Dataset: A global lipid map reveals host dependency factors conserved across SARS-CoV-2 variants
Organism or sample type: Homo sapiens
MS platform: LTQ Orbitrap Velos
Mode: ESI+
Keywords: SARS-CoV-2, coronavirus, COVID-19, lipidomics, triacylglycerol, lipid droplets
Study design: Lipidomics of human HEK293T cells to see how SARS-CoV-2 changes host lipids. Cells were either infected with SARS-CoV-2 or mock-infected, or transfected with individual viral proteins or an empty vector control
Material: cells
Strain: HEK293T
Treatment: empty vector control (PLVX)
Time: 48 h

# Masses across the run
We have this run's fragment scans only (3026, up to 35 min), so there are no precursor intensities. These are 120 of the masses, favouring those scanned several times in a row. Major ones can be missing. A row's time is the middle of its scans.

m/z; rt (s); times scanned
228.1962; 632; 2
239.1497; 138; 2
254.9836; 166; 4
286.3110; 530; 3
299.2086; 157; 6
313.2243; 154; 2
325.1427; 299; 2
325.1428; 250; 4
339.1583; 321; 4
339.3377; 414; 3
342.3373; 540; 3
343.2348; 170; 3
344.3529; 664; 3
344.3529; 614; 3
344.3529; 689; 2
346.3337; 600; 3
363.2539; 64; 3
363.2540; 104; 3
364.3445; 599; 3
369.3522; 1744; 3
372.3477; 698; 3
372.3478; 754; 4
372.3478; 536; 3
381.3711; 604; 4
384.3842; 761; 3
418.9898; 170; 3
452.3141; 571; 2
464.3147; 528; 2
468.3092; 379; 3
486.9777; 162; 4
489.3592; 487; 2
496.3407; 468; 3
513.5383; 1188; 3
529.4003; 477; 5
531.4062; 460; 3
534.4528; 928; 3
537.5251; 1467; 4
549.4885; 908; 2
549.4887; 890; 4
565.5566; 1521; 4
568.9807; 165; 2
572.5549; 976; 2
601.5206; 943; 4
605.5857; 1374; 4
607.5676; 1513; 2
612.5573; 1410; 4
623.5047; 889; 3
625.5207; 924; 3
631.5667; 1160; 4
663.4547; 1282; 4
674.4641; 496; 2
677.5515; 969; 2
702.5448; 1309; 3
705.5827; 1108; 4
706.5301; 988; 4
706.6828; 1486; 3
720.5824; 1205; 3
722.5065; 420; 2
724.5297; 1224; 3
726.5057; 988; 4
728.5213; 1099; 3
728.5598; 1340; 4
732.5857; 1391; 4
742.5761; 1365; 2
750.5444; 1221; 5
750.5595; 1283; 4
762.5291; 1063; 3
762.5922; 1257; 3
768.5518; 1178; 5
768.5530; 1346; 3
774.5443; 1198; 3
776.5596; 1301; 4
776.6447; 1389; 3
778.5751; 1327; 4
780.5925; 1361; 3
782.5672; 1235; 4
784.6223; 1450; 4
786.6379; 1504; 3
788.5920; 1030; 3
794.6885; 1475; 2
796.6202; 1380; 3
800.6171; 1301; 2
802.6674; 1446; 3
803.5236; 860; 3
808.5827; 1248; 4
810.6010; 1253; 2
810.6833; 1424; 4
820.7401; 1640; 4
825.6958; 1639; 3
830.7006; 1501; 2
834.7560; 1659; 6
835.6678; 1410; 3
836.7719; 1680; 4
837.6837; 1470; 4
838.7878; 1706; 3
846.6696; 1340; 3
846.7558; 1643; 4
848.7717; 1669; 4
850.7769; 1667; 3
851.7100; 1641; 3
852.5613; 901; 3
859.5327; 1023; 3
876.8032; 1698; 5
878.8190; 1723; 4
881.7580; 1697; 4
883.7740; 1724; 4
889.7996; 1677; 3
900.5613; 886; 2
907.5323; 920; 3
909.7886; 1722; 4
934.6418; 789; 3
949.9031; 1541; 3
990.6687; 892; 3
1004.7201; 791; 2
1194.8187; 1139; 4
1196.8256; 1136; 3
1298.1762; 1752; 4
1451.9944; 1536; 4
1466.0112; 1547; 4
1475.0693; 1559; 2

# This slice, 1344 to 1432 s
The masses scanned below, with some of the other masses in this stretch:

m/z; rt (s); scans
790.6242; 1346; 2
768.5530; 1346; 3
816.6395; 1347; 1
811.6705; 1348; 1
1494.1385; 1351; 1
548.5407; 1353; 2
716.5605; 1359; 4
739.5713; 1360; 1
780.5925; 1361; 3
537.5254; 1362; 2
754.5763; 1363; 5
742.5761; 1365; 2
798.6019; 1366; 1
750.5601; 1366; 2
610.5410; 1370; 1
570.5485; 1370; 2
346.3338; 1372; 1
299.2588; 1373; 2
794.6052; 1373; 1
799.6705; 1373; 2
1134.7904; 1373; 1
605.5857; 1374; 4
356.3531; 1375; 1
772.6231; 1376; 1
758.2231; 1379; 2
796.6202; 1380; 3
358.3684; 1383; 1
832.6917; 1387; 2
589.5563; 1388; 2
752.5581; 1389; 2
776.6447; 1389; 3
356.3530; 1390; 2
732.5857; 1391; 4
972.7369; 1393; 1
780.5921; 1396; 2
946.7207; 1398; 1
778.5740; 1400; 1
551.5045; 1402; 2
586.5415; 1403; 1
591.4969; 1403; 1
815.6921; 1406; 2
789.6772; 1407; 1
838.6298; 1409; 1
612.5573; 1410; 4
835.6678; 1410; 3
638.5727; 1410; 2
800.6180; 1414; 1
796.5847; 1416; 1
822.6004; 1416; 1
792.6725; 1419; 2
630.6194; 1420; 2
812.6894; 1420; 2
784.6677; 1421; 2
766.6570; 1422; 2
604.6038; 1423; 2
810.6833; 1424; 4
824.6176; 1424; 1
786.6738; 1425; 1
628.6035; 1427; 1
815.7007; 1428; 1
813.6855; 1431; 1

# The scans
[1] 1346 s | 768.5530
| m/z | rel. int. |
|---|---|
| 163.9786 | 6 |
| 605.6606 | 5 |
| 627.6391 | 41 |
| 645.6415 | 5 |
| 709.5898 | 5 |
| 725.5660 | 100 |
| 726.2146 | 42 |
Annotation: Composition C41H80NNaO8P+; not identified further. A better scan would help confirm this. Much of the strong signal is not assigned to this ion.

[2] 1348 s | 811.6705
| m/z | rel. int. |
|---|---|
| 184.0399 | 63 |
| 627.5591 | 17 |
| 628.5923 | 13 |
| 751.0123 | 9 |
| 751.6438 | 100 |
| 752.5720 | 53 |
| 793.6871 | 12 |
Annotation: Tentative composition C47H92N2O6P+. A better scan would help confirm this.

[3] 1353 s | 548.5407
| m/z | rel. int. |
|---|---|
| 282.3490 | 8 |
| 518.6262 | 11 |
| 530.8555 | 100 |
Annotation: Composition C36H70NO2+; not identified further. A better scan would help confirm this. Much of the strong signal is not assigned to this ion.

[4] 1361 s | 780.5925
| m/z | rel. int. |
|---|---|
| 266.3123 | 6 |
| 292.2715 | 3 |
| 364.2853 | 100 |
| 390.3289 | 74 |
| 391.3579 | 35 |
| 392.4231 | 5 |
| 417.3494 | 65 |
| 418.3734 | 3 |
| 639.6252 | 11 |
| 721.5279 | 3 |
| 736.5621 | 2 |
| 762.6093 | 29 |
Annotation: Tentative composition C45H83NO7P+. A better scan would help confirm this.
Peak assignments:
- m/z 364.2853 C22H38NO3+
- m/z 391.3579 C26H47O2+
- m/z 417.3494 C24H50O3P+

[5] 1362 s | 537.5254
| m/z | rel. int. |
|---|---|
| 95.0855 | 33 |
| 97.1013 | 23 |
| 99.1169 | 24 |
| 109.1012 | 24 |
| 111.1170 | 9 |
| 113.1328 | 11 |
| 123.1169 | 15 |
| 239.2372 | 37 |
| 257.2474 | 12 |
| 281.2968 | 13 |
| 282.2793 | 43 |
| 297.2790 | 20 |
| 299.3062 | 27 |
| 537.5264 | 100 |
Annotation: By mass alone: 123.1169 C9H15+, 113.1328 C8H17+, 111.1170 C8H15+, 109.1012 C8H13+, 99.1169 C7H15+, 97.1013 C7H13+, 95.0855 C7H11+.

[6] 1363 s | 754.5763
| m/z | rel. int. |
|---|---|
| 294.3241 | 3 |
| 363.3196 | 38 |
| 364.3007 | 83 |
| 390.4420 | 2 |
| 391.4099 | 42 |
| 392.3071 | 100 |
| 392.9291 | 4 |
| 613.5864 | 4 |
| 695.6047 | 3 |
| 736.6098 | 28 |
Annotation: Composition C43H81NO7P+; not identified further. A better scan would help confirm this.
Peak assignments:
- m/z 364.3007 C26H38N+
- m/z 392.3071 C28H40O+•

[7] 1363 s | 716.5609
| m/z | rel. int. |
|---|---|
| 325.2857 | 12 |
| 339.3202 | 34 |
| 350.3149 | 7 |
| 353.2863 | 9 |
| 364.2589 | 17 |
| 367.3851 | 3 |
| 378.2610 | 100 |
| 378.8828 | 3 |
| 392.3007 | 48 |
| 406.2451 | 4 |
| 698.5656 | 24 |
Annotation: Composition C40H79NO7P+; not identified further. A better scan would help confirm this.

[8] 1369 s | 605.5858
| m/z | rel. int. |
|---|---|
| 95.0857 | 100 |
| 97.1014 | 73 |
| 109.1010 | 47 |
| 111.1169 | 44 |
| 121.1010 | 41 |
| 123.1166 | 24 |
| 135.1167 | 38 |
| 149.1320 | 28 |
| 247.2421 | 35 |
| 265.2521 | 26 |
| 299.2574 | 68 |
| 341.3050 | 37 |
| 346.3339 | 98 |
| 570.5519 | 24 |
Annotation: Reads as inorganic or metal-containing ion. A better scan would help confirm this.

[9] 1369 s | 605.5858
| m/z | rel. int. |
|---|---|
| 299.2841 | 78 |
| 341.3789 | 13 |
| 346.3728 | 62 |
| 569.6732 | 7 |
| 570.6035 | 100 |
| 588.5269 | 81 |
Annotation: Reads as inorganic or metal-containing ion. A better scan would help confirm this.

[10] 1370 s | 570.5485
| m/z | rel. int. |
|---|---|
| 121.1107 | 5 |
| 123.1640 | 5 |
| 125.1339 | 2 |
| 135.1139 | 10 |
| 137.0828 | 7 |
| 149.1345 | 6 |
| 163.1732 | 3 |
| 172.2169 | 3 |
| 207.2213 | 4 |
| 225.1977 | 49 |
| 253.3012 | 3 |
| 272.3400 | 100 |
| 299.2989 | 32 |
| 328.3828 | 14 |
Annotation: Tentative composition C35H72NO4+. A better scan would help confirm this. Much of the strong signal is not assigned to this ion.

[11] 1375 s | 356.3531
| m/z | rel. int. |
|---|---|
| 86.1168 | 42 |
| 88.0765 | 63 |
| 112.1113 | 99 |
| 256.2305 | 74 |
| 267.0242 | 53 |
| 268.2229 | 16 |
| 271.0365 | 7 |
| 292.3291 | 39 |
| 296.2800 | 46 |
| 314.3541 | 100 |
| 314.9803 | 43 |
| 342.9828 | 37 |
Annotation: Composition C22H46NO2+; not identified further. A better scan would help confirm this. Much of the strong signal is not assigned to this ion.

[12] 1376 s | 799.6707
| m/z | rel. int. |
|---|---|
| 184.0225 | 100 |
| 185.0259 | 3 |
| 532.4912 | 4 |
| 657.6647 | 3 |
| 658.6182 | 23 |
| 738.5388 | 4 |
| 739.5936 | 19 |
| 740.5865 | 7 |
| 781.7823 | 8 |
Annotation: Tentative composition C46H92N2O6P+. A better scan would help confirm this.

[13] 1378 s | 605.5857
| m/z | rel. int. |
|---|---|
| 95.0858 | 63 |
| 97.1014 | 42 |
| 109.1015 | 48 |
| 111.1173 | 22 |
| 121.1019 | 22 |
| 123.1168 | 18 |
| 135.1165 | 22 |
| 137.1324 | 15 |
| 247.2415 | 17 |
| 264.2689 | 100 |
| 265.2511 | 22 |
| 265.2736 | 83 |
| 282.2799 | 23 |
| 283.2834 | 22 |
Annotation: By mass alone: 137.1324 C10H17+, 123.1168 C9H15+, 121.1019 C9H13+, 111.1173 C8H15+, 109.1015 C8H13+, 97.1014 C7H13+, 95.0858 C7H11+.

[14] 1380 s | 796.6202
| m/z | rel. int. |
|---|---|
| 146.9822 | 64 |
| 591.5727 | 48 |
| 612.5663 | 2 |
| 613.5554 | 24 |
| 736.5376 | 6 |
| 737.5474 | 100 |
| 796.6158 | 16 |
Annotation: Tentative composition C44H88NNaO7P+.
Peak assignments:
- m/z 146.9822 C2H5NaO4P+
- m/z 591.5727 C39H75O3+
- m/z 737.5474 C41H79NaO7P+
- m/z 796.6158 C44H88NNaO7P+ (precursor)

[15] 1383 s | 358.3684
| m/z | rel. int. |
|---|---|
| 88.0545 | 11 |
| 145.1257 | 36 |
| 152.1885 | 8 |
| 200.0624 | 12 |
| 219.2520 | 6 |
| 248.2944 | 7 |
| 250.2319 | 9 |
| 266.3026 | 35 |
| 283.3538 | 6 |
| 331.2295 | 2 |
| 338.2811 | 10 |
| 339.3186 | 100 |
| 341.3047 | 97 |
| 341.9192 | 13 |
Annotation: Tentative composition C22H48NO2+.

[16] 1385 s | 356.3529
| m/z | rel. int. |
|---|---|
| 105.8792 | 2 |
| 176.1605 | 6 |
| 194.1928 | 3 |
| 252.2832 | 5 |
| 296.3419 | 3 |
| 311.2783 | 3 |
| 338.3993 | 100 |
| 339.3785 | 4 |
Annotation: Tentative composition C22H46NO2+. Much of the strong signal is not assigned to this ion.

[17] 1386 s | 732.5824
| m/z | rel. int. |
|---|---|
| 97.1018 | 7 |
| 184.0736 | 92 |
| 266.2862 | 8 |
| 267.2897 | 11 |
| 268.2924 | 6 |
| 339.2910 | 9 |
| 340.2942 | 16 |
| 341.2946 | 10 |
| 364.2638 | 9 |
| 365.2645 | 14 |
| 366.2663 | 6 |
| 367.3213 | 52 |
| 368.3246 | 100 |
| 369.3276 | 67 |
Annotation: Tentative composition C41H81NO7P+. What was isolated is the M+2 isotope of that ion.

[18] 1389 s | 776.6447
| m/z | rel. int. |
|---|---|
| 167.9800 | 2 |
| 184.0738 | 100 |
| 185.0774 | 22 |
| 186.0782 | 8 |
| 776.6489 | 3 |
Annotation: Probably PC O-36:1, C44H88NO7P, as [M+H]+. What was isolated is the M+2 isotope of that ion.

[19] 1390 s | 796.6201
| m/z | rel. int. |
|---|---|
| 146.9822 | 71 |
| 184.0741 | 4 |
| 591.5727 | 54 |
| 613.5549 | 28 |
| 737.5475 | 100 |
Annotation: Tentative composition C44H88NNaO7P+.
Peak assignments:
- m/z 146.9822 C2H5NaO4P+
- m/z 591.5727 C39H75O3+
- m/z 613.5549 C39H74NaO3+
- m/z 737.5475 C41H79NaO7P+

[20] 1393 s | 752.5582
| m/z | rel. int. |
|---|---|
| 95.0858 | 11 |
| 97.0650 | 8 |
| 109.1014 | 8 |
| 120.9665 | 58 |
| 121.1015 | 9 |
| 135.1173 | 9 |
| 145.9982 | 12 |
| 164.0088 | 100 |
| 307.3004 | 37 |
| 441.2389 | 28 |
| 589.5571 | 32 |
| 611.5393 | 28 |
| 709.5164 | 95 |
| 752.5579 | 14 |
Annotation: C41H80NNaO7P+; most likely C41H80NO7P as [M+Na]+. No structure assigned. A better scan would help confirm this.
Peak assignments:
- m/z 95.0858 C7H11+
- m/z 97.0650 C6H9O+
- m/z 109.1014 C8H13+
- m/z 121.1015 C9H13+
- m/z 135.1173 C10H15+
- m/z 145.9982 C2H6NNaO3P+
- m/z 164.0088 C2H8NNaO4P+
- m/z 307.3004 C21H39O+
- m/z 441.2389 C21H39NaO6P+
- m/z 589.5571 C39H73O3+
- m/z 611.5393 C39H72NaO3+
- m/z 709.5164 C39H75NaO7P+
- m/z 752.5579 C41H80NNaO7P+ (precursor)

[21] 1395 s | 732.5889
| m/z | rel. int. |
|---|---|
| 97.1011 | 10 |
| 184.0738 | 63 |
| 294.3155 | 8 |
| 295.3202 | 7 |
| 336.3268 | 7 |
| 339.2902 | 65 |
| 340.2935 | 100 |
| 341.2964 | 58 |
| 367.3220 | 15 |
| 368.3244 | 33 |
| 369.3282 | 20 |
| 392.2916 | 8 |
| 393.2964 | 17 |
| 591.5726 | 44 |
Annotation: Tentative composition C41H83NO7P+.

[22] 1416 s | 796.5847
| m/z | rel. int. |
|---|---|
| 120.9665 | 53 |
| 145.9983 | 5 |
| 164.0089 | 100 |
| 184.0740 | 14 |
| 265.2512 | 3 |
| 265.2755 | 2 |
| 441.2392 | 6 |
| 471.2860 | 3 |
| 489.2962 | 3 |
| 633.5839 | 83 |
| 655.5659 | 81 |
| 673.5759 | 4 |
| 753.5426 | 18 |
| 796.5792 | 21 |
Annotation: Tentative composition C43H84NNaO8P+.
Peak assignments:
- m/z 145.9983 C2H6NNaO3P+
- m/z 164.0089 C2H8NNaO4P+
- m/z 441.2392 C21H39NaO6P+
- m/z 633.5839 C41H77O4+
- m/z 655.5659 C41H76NaO4+
- m/z 753.5426 C41H79NaO8P+
- m/z 796.5792 C43H84NNaO8P+ (precursor)

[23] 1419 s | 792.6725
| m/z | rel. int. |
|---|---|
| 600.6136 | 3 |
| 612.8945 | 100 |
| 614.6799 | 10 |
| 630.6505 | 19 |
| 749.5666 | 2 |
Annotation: Tentative composition C48H90NO7+. A better scan would help confirm this. Much of the strong signal is not assigned to this ion.

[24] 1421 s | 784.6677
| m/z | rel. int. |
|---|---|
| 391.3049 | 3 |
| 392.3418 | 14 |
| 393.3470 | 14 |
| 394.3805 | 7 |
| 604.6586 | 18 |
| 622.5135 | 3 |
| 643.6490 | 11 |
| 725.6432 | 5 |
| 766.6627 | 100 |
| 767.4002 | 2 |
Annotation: Tentative composition C46H90NO8+.

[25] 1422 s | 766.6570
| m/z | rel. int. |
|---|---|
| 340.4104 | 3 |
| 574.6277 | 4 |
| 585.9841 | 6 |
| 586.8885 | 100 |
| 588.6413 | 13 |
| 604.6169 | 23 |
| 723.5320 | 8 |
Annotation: Composition C46H88NO7+; not identified further. A better scan would help confirm this. Much of the strong signal is not assigned to this ion.

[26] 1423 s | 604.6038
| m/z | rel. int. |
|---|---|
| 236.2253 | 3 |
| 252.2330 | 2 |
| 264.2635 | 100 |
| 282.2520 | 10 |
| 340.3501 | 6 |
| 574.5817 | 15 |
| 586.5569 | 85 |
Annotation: Composition C40H78NO2+; not identified further. A better scan would help confirm this. Much of the strong signal is not assigned to this ion.

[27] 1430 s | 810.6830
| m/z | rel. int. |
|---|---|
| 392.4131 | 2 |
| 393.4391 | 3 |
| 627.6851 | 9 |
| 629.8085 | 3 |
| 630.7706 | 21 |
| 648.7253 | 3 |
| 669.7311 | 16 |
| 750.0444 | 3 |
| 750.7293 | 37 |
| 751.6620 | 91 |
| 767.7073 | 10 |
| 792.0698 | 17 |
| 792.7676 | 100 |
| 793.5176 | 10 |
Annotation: Tentative composition C48H92NO8+. A better scan would help confirm this. Much of the strong signal is not assigned to this ion.

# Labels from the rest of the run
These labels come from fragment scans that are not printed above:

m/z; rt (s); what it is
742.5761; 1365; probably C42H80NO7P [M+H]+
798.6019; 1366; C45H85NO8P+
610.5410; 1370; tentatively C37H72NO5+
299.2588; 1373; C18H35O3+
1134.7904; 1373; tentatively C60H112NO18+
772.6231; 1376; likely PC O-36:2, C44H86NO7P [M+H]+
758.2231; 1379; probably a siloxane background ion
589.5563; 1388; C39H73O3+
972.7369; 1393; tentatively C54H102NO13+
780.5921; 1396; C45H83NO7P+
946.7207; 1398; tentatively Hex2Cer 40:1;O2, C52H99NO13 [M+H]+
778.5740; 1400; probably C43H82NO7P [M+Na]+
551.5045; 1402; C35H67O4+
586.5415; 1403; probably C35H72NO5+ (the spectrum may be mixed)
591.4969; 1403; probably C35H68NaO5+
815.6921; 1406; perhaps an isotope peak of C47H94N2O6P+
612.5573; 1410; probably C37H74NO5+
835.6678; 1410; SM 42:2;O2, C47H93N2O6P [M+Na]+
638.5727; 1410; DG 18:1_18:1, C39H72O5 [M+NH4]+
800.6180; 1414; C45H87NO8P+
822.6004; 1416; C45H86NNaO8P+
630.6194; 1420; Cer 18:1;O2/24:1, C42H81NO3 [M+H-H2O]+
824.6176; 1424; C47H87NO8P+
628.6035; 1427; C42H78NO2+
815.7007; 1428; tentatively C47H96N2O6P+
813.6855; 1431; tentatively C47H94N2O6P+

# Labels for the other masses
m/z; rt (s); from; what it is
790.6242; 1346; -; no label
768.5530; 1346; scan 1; probably C41H80NNaO8P+ (the spectrum may be mixed)
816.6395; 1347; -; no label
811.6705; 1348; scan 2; tentatively C47H92N2O6P+
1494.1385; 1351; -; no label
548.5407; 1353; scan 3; probably C36H70NO2+ (the spectrum may be mixed)
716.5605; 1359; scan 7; probably C40H79NO7P+
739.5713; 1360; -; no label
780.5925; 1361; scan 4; tentatively C45H83NO7P+
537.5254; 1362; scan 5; no label
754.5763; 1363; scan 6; probably C43H81NO7P+
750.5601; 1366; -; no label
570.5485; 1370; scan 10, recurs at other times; tentatively C35H72NO4+ (the spectrum may be mixed) (perhaps background, or a peak's tail)
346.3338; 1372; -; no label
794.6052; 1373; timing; probably [M+Na]+ of the molecule that gives 772.6231 (likely PC O-36:2)
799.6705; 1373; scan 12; tentatively C46H92N2O6P+
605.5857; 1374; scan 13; no label
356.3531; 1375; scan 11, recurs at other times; probably C22H46NO2+ (the spectrum may be mixed) (perhaps background, or a peak's tail)
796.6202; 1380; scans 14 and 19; tentatively C44H88NNaO7P+
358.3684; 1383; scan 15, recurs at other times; tentatively C22H48NO2+ (perhaps background, or a peak's tail)
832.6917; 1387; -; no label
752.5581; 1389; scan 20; probably C41H80NO7P [M+Na]+
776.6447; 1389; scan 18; perhaps an isotope peak of C44H89NO7P+
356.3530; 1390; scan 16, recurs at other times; tentatively C22H46NO2+ (the spectrum may be mixed) (perhaps background, or a peak's tail)
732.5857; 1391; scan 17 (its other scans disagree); perhaps an isotope peak of C41H81NO7P+
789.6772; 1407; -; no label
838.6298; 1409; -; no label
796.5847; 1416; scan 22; tentatively C43H84NNaO8P+
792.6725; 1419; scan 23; tentatively C48H90NO7+ (the spectrum may be mixed)
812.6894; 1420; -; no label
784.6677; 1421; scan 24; tentatively C46H90NO8+
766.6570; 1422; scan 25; probably C46H88NO7+ (the spectrum may be mixed)
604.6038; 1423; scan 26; probably C40H78NO2+ (the spectrum may be mixed)
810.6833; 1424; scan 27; tentatively C48H92NO8+ (the spectrum may be mixed)
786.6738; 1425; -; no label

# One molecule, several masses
- At 1376 s, 2 masses probably come from one molecule, likely PC O-36:2 (C44H86NO7P): 772.6231 [M+H]+ and 794.6052 [M+Na]+.